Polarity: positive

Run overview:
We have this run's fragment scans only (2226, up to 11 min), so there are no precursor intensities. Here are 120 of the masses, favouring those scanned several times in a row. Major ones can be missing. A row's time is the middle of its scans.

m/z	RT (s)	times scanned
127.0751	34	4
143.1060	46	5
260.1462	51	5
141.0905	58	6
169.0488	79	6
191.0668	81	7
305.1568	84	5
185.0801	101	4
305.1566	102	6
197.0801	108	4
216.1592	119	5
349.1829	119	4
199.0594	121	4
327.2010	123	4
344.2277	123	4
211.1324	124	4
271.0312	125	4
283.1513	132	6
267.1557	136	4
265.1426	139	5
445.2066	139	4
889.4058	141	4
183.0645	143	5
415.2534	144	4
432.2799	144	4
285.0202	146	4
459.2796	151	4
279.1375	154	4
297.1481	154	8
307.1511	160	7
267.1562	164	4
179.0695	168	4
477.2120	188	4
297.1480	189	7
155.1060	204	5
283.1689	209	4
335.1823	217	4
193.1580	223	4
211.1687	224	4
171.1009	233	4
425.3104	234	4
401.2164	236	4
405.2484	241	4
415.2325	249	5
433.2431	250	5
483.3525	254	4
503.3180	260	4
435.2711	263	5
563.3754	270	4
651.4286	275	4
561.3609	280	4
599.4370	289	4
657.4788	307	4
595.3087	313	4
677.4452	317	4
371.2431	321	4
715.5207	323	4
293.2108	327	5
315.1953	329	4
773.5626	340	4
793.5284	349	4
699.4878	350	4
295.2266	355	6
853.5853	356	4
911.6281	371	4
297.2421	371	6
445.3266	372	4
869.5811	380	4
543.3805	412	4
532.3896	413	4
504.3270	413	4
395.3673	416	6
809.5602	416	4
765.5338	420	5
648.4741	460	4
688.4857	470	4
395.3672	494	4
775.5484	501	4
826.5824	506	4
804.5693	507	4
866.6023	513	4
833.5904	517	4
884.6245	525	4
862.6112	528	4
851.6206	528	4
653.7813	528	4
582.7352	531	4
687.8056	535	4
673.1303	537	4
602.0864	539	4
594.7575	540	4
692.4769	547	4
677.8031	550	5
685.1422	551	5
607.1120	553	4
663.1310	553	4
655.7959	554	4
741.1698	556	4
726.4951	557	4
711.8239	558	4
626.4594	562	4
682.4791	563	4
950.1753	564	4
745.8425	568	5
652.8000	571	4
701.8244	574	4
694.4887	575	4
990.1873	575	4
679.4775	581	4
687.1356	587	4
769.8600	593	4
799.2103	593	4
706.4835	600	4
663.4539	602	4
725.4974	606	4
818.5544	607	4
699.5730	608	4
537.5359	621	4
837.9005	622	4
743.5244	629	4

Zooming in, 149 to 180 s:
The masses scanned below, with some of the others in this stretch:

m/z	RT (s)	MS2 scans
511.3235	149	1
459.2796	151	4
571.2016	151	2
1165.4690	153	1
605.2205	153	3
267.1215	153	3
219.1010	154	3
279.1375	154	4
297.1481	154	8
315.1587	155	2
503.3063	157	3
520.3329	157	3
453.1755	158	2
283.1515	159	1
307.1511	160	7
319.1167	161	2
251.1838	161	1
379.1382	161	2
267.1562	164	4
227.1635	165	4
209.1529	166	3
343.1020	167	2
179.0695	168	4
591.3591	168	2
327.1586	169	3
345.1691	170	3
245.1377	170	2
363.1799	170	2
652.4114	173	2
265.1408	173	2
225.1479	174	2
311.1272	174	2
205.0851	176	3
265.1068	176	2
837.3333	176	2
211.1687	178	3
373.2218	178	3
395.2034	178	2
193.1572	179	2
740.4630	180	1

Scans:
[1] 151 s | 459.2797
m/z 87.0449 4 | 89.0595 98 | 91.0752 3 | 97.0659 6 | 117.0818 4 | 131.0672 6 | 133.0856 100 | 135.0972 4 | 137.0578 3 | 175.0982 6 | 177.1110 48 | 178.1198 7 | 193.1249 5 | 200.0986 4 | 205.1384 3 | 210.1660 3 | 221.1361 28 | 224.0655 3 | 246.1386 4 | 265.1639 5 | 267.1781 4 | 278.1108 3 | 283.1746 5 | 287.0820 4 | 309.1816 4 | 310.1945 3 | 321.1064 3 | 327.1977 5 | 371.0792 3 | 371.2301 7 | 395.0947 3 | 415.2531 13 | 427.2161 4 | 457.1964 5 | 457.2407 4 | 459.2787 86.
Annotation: Formula C20H42O11, ion [M+H]+. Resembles decaethylene glycol (OCCOCCOCCOCCOCCOCCOCCOCCOCCOCCO) but not peak for peak; possibly an isomer.
Assigned peaks:
  459.2787: C20H43O11+ (precursor)
  415.2531: C18H39O10+ loss of C2H4O
  283.1746: C12H27O7+
  267.1781: C12H27O6+
  265.1639: C12H25O6+
  177.1110: C8H17O4+
  133.0856: C6H13O3+
  91.0752: C4H11O2+
  89.0595: C4H9O2+

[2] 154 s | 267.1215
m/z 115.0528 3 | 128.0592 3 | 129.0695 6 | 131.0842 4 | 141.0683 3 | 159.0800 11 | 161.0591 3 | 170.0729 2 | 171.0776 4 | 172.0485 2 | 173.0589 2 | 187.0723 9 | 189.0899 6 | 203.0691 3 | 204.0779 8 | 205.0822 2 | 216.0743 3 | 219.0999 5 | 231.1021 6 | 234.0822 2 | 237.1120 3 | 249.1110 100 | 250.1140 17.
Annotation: Likely formula C14H18O5 ([M+H]+, ion C14H19O5+). (p = 0.91).
Assigned peaks:
  249.1110: C14H17O4+ loss of H2O
  219.0999: C13H15O3+ loss of CH4O2
  189.0899: C12H13O2+ loss of C2H6O3
  159.0800: C11H11O+
  129.0695: C10H9+

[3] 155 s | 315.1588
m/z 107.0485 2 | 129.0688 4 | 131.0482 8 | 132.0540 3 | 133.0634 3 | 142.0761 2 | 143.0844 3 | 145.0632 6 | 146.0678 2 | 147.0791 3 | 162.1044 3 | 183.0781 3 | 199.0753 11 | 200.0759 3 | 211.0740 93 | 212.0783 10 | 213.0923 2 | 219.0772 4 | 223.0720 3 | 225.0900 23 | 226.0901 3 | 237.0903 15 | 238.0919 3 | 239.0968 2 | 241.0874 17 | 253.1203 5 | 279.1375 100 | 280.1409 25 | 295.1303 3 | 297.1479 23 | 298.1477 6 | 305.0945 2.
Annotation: Composition C19H23O4+; not identified further. (p = 1.00).
Assigned peaks:
  297.1479: C19H21O3+ loss of H2O
  279.1375: C19H19O2+ loss of 2 H2O
  253.1203: C17H17O2+ loss of C2H6O2
  237.0903: C16H13O2+
  225.0900: C15H13O2+ loss of C4H10O2
  211.0740: C14H11O2+
  199.0753: C13H11O2+
  131.0482: C9H7O+
  129.0688: C10H9+

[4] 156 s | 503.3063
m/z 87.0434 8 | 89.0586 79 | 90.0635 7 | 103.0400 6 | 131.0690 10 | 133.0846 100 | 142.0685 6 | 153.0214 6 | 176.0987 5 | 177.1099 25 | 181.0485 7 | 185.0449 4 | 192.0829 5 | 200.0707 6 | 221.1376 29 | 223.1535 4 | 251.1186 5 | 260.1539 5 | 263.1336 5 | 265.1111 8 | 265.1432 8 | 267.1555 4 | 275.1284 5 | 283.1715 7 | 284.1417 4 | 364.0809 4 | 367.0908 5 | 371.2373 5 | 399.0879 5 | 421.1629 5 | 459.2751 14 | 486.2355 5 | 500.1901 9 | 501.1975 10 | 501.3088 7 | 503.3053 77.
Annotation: Likely undecaethylene glycol, OCCOCCOCCOCCOCCOCCOCCOCCOCCOCCOCCO (C22H46O12, [M+H]+). (p = 0.83).
Assigned peaks:
  503.3053: C22H47O12+ (precursor)
  265.1432: C15H21O4+
  223.1535: C10H23O5+ (*CCOCCOCCOCCOCCO)
  221.1376: C10H21O5+ (*CCOCCOCCOCCOCCO)
  181.0485: C9H9O4+
  133.0846: C6H13O3+ (*CCOCCOCCO)
  131.0690: C6H11O3+
  89.0586: C4H9O2+ (*CCOCCO)
  87.0434: C4H7O2+
Ranked candidates for C22H46O12 [M+H]+:
  undecaethylene glycol, OCCOCCOCCOCCOCCOCCOCCOCCOCCOCCOCCO 0.83
  other 0.17

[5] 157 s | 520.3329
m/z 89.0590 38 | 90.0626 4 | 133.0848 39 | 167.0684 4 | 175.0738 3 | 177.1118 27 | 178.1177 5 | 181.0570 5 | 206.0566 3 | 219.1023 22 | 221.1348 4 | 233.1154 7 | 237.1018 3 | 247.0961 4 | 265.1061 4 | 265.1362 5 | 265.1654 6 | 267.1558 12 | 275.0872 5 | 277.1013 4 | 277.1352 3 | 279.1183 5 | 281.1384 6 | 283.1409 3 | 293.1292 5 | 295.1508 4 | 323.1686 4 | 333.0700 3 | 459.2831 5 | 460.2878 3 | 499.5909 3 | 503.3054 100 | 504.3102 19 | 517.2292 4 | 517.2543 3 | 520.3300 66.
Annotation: Appears at about the same time as scan 4, and the two masses fit one molecule, C22H46O12, as [M+H]+ there and [M+NH4]+ here. So this ion is probably C22H50NO12+.
Assigned peaks:
  520.3300: C22H50NO12+ (precursor)
  503.3054: C22H47O12+ loss of NH3
  281.1384: C15H21O5+
  265.1061: C14H17O5+
  233.1154: C14H17O3+
  219.1023: C16H13N+•
  177.1118: C8H17O4+
  133.0848: C6H13O3+
  89.0590: C4H9O2+

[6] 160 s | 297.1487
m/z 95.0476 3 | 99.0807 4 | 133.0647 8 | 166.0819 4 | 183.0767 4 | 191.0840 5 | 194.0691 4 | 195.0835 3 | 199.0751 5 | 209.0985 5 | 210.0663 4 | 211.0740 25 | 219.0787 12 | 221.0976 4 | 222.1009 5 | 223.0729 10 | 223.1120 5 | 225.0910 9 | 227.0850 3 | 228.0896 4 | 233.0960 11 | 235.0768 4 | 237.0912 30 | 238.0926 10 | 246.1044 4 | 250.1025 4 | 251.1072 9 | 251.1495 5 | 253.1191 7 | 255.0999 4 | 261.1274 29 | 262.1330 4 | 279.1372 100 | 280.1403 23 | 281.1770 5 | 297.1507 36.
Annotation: Likely formula C19H20O3 ([M+H]+, ion C19H21O3+). (p = 0.93).
Assigned peaks:
  297.1507: C19H21O3+ (precursor)
  279.1372: C19H19O2+ loss of H2O
  261.1274: C19H17O+ loss of 2 H2O
  233.0960: C17H13O+
  225.0910: C15H13O2+ loss of C4H8O
  219.0787: C16H11O+
  211.0740: C14H11O2+ loss of C5H10O
  199.0751: C13H11O2+ loss of C6H10O
  191.0840: C15H11+
  133.0647: C9H9O+

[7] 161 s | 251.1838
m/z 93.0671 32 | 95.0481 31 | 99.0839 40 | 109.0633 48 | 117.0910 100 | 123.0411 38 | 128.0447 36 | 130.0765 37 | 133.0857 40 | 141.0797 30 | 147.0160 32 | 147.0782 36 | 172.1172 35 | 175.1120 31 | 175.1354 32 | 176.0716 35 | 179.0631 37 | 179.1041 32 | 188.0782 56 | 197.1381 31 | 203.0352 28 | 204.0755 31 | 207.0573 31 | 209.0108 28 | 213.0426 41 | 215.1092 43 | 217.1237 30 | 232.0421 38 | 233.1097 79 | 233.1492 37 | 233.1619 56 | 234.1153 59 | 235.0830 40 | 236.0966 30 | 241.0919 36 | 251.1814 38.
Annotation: Low-mass fragments fit 133.0857 C6H13O3+, 117.0910 C6H13O2+. Commonly read as 133.0857 (polyethylene glycol unit), though other structures fit.

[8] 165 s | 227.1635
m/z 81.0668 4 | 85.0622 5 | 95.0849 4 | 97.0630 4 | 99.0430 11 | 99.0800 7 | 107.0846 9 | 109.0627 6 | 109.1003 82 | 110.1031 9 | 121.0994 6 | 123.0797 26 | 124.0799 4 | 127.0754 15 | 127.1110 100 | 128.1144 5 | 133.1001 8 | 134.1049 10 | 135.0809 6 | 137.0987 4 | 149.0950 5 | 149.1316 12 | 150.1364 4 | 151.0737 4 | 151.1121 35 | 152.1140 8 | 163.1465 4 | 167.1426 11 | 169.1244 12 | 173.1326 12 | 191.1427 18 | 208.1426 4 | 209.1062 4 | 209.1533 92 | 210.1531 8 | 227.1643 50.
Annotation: Composition C13H23O3+; not identified further. (p = 1.00).
Assigned peaks:
  227.1643: C13H23O3+ (precursor)
  209.1533: C13H21O2+ loss of H2O
  191.1427: C13H19O+ loss of 2 H2O
  173.1326: C13H17+ loss of 3 H2O
  167.1426: C11H19O+ loss of C2H4O2
  151.1121: C10H15O+ loss of C3H8O2
  149.1316: C11H17+ loss of C2H6O3
  149.0950: C10H13O+
  133.1001: C10H13+
  127.1110: C8H15O+
  127.0754: C7H11O2+
  123.0797: C8H11O+
  109.1003: C8H13+
  107.0846: C8H11+
  99.0800: C6H11O+
  99.0430: C5H7O2+

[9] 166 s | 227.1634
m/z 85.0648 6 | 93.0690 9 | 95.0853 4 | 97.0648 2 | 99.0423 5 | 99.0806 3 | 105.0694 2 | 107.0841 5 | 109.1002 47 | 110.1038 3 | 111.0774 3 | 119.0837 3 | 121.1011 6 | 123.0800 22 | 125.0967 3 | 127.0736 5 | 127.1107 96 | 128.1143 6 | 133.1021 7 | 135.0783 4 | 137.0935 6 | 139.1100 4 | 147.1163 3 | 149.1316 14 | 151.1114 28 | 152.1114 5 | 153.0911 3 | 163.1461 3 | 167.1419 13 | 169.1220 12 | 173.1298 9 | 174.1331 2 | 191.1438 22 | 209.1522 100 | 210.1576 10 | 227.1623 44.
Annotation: Likely formula C13H22O3 ([M+H]+, ion C13H23O3+). (p = 0.89).
Assigned peaks:
  227.1623: C13H23O3+ (precursor)
  209.1522: C13H21O2+ loss of H2O
  169.1220: C10H17O2+ loss of C3H6O
  167.1419: C11H19O+ loss of C2H4O2
  151.1114: C10H15O+ loss of C3H8O2
  149.1316: C11H17+ loss of C2H6O3
  127.1107: C8H15O+
  123.0800: C8H11O+
  121.1011: C9H13+
  109.1002: C8H13+
  95.0853: C7H11+
  93.0690: C7H9+
  85.0648: C5H9O+
Ranked candidates for C13H22O3 [M+H]+:
  6,6-dimethyl-2,5,10-undecanetrione, CC(=O)CCCC(C)(C)C(=O)CCC(C)=O 0.19
  other 0.81

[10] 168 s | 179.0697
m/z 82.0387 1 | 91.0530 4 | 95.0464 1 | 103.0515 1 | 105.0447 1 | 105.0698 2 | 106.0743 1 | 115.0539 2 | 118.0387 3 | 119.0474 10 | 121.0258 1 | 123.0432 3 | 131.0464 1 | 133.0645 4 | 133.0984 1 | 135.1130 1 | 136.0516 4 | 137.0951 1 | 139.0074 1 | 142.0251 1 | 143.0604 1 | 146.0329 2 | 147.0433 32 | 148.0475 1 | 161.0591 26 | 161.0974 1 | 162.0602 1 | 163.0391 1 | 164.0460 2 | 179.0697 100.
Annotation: Level 2: Coniferyl aldehyde | C10H10O3 | [M+H]+ | COc1cc(C=CC=O)ccc1O.
Assigned peaks:
  179.0697: C10H11O3+ (precursor)
  161.0591: C10H9O2+ loss of H2O
  147.0433: C9H7O2+ coumaroyl acylium
  136.0516: C8H8O2+•
  133.0645: C9H9O+ loss of CH2O2
  123.0432: C7H7O2+ (*c1ccc(O)c(OC)c1)
  115.0539: C9H7+ loss of CH2O2 + H2O
  105.0698: C8H9+ loss of C2H2O3
  91.0530: C7H7+ benzyl/tropylium

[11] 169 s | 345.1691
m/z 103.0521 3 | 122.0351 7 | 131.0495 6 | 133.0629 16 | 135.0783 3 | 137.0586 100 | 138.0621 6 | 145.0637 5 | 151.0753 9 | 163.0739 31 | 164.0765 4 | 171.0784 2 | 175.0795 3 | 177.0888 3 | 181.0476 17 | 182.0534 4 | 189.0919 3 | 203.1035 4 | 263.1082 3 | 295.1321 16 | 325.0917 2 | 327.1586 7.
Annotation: C20H26O6, seen as [M+H-H2O]+. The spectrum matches Secoisolariciresinol, COc1cc(CC(CO)C(CO)Cc2ccc(O)c(OC)c2)ccc1O (MSI level 2).
Assigned peaks:
  327.1586: C20H23O4+ loss of H2O
  295.1321: C19H19O3+
  163.0739: C10H11O2+
  151.0753: C9H11O2+
  145.0637: C10H9O+
  137.0586: C8H9O2+ (*Cc1ccc(O)c(OC)c1)
  131.0495: C9H7O+

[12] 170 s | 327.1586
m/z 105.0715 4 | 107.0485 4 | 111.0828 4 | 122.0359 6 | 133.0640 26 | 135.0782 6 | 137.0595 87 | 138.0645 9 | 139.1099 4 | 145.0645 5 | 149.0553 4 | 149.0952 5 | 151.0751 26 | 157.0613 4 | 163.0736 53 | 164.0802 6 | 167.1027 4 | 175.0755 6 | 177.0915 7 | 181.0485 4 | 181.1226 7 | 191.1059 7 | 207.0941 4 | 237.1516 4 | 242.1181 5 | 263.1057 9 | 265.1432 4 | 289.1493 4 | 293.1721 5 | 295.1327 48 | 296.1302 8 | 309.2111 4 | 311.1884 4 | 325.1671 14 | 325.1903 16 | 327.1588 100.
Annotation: Elutes with scan 11, and together they fit one molecule, C20H26O6, as [M+H-H2O]+ there and [M+H-2H2O]+ here. So this ion is probably C20H23O4+.
Assigned peaks:
  327.1588: C20H23O4+ (precursor)
  295.1327: C19H19O3+ loss of CH4O
  263.1057: C18H15O2+
  191.1059: C12H15O2+
  181.0485: C9H9O4+
  175.0755: C11H11O2+
  151.0751: C9H11O2+
  149.0952: C10H13O+
  145.0645: C10H9O+
  137.0595: C8H9O2+
  133.0640: C9H9O+
  107.0485: C7H7O+

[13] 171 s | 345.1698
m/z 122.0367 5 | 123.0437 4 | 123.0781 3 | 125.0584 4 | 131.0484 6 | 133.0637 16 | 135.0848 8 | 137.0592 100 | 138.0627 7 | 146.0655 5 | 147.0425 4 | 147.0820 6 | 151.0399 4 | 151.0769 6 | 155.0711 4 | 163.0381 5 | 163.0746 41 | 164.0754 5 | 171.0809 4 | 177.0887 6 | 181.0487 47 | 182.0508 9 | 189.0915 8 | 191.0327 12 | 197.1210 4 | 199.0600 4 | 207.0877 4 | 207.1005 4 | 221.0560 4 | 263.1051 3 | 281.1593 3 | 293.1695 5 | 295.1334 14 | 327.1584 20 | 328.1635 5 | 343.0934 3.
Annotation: Composition C20H25O5+; not identified further. (p = 1.00).
Assigned peaks:
  327.1584: C20H23O4+ loss of H2O
  207.1005: C12H15O3+
  199.0600: C9H11O5+
  191.0327: C10H7O4+
  181.0487: C9H9O4+
  163.0746: C10H11O2+
  163.0381: C9H7O3+
  147.0425: C9H7O2+
  137.0592: C8H9O2+
  133.0637: C9H9O+
  131.0484: C9H7O+
  125.0584: C7H9O2+
  123.0437: C7H7O2+

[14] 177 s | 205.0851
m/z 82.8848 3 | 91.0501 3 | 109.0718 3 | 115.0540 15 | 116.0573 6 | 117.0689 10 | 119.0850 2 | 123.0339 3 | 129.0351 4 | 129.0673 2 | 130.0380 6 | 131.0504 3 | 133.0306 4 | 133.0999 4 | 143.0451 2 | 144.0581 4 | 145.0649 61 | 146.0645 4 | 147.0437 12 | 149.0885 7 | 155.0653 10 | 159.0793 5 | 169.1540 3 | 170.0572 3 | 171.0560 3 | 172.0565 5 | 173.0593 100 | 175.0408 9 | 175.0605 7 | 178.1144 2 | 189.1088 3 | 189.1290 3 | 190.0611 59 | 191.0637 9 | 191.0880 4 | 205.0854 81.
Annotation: Composition C12H13O3+; not identified further. (p = 1.00).
Assigned peaks:
  205.0854: C12H13O3+ (precursor)
  190.0611: C11H10O3+•
  173.0593: C11H9O2+ loss of CH4O
  159.0793: C11H11O+ loss of CH2O2
  147.0437: C9H7O2+ loss of C3H6O
  145.0649: C10H9O+ loss of C2H4O2
  117.0689: C9H9+ loss of C3H4O3
  115.0540: C9H7+ loss of C3H6O3

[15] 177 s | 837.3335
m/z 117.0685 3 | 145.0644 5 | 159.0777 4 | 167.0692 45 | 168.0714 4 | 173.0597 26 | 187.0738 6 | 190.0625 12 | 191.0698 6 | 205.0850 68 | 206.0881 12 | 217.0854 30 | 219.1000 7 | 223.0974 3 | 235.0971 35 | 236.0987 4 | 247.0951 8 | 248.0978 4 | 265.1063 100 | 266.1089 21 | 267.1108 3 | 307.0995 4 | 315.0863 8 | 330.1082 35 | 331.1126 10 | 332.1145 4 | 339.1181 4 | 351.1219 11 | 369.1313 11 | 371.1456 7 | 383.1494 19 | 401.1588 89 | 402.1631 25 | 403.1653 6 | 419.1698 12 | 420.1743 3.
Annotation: Composition C44H53O16+; not identified further. (p = 1.00).
Assigned peaks:
  419.1698: C22H27O8+
  401.1588: C22H25O7+
  371.1456: C21H23O6+
  369.1313: C21H21O6+
  351.1219: C21H19O5+
  330.1082: C18H18O6+•
  315.0863: C17H15O6+
  265.1063: C14H17O5+
  247.0951: C14H15O4+
  219.1000: C13H15O3+
  217.0854: C13H13O3+
  205.0850: C12H13O3+
  191.0698: C11H11O3+
  190.0625: C11H10O3+•
  187.0738: C12H11O2+
  173.0597: C11H9O2+
  167.0692: C9H11O3+
  145.0644: C10H9O+

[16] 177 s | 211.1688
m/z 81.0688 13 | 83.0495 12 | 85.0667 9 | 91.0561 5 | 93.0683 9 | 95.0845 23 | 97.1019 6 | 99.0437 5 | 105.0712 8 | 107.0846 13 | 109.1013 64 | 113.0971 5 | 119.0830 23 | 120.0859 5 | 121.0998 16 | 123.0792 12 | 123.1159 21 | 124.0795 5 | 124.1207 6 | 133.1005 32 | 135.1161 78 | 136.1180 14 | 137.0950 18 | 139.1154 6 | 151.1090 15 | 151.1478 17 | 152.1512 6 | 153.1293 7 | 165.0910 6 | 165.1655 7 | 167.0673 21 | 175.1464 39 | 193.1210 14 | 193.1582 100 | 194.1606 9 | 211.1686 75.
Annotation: Composition C13H23O2+; not identified further. Possibly formed in the source. (p = 1.00).
Assigned peaks:
  211.1686: C13H23O2+ (precursor)
  193.1582: C13H21O+ loss of H2O
  151.1478: C11H19+ loss of C2H4O2
  137.0950: C9H13O+ loss of C4H10O
  135.1161: C10H15+ loss of C3H8O2
  133.1005: C10H13+
  123.1159: C9H15+ loss of C4H8O2
  123.0792: C8H11O+ loss of C5H12O
  121.0998: C9H13+ loss of C4H10O2
  109.1013: C8H13+
  107.0846: C8H11+
  99.0437: C5H7O2+
  95.0845: C7H11+
  83.0495: C5H7O+
  81.0688: C6H9+

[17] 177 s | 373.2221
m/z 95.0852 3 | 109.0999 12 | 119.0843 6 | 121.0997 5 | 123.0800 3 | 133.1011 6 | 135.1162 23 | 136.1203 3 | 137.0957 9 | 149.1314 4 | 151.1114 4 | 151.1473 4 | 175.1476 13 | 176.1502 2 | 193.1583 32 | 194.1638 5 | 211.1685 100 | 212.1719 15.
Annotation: Composition C19H33O7+; not identified further. (p = 1.00).
Assigned peaks:
  211.1685: C13H23O2+
  193.1583: C13H21O+
  175.1476: C13H19+
  151.1473: C11H19+
  151.1114: C10H15O+
  137.0957: C9H13O+
  135.1162: C10H15+
  133.1011: C10H13+
  121.0997: C9H13+
  119.0843: C9H11+
  109.0999: C8H13+

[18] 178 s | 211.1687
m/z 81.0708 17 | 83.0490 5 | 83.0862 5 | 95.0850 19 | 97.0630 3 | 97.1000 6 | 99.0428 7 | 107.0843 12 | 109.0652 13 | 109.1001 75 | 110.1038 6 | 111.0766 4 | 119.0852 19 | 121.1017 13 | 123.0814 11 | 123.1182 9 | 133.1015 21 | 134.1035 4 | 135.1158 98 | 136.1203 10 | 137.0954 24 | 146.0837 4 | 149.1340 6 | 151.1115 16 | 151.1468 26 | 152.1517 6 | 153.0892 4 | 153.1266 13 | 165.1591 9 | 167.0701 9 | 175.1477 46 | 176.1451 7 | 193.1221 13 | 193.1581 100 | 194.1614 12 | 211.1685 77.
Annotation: Composition C13H23O2+; not identified further. Possibly formed in the source. (p = 1.00).
Assigned peaks:
  211.1685: C13H23O2+ (precursor)
  193.1581: C13H21O+ loss of H2O
  175.1477: C13H19+ loss of 2 H2O
  153.1266: C10H17O+ loss of C3H6O
  151.1468: C11H19+ loss of C2H4O2
  151.1115: C10H15O+ loss of C3H8O
  137.0954: C9H13O+ loss of C4H10O
  135.1158: C10H15+ loss of C3H8O2
  133.1015: C10H13+
  109.1001: C8H13+
  109.0652: C7H9O+
  107.0843: C8H11+
  99.0428: C5H7O2+
  97.1000: C7H13+
  95.0850: C7H11+
  83.0490: C5H7O+

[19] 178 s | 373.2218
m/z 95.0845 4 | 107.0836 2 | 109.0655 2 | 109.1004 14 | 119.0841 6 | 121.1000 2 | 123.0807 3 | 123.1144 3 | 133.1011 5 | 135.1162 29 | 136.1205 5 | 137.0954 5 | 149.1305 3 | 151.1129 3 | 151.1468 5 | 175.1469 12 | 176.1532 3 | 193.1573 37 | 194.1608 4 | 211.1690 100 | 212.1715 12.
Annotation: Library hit: C1(O)C(CO)OC(OC(C)CCC2=C(C)CC(=O)CC2(C)C)C(O)C1O; C19H32O7; [M+H]+. Ambiguous: 3,5,5-Trimethyl-4-[3-(beta-D-glucopyranosyloxy)butyl]-2-cyclohexene-1-one (CC1=CC(=O)CC(C)(C)C1CCC(C)OC1OC(CO)C(O)C(O)C1O) fits too.
Assigned peaks:
  211.1690: C13H23O2+
  193.1573: C13H21O+
  175.1469: C13H19+
  151.1468: C11H19+
  137.0954: C9H13O+
  135.1162: C10H15+
  133.1011: C10H13+
  123.0807: C8H11O+
  121.1000: C9H13+
  119.0841: C9H11+
  109.1004: C8H13+
  95.0845: C7H11+

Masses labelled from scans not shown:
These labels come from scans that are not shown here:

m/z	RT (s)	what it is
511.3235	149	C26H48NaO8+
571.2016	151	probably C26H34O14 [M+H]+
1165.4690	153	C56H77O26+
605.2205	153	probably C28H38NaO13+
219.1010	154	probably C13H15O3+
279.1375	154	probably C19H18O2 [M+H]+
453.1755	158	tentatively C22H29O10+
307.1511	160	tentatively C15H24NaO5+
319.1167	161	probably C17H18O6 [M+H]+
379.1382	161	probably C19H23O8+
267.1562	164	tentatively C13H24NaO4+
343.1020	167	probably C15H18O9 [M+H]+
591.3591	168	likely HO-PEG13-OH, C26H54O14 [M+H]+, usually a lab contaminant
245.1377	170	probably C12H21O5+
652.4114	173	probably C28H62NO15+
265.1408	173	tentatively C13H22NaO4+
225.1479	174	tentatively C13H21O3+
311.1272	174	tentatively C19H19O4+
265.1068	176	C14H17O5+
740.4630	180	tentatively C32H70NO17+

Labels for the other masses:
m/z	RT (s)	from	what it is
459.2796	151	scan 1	tentatively decaethylene glycol or an isomer, C20H42O11 [M+H]+, usually a lab contaminant
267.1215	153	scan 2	probably C14H18O5 [M+H]+
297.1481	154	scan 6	probably C19H20O3 [M+H]+
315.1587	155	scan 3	C19H23O4+
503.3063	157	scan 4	likely undecaethylene glycol, C22H46O12 [M+H]+, usually a lab contaminant
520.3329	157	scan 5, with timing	probably [M+NH4]+ of the molecule that gives 503.3063 (likely undecaethylene glycol), usually a lab contaminant
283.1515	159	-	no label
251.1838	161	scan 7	no label
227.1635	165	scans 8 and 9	probably C13H22O3 [M+H]+
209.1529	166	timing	probably [M+H-H2O]+ of the molecule that gives 227.1635 (C13H22O3)
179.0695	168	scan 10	putatively Coniferyl aldehyde, C10H10O3 [M+H]+
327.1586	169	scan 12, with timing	probably [M+H-2H2O]+ of the molecule that gives 345.1691 (putatively Secoisolariciresinol)
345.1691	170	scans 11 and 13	putatively Secoisolariciresinol, C20H26O6 [M+H-H2O]+
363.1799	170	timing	probably [M+H]+ of the molecule that gives 345.1691 (putatively Secoisolariciresinol)
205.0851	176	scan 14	C12H13O3+
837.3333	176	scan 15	C44H53O16+
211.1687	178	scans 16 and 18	C13H23O2+
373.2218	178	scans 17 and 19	putatively CC1=C(CCC(C)OC2OC(CO)C(O)C(O)C2O)C(C)(C)CC(=O)C1 or an isomer, C19H32O7 [M+H]+
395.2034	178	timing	probably [M+Na]+ of the molecule that gives 373.2218 (C19H32O7)
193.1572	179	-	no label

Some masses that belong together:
- At 157 s, 2 masses probably come from one molecule, likely undecaethylene glycol (C22H46O12), usually a lab contaminant: 503.3063 [M+H]+ and 520.3329 [M+NH4]+.
- At 165 s, 2 masses probably come from one molecule, C13H22O3: 227.1635 [M+H]+ and 209.1529 [M+H-H2O]+.
- At 170 s, 3 masses probably come from one molecule, putatively Secoisolariciresinol (C20H26O6): 345.1691 [M+H-H2O]+, 363.1799 [M+H]+ and 327.1586 [M+H-2H2O]+.
- At 178 s, 2 masses probably come from one molecule, putatively CC1=C(CCC(C)OC2OC(CO)C(O)C(O)C2O)C(C)(C)CC(=O)C1 or an isomer (C19H32O7): 373.2218 [M+H]+ and 395.2034 [M+Na]+.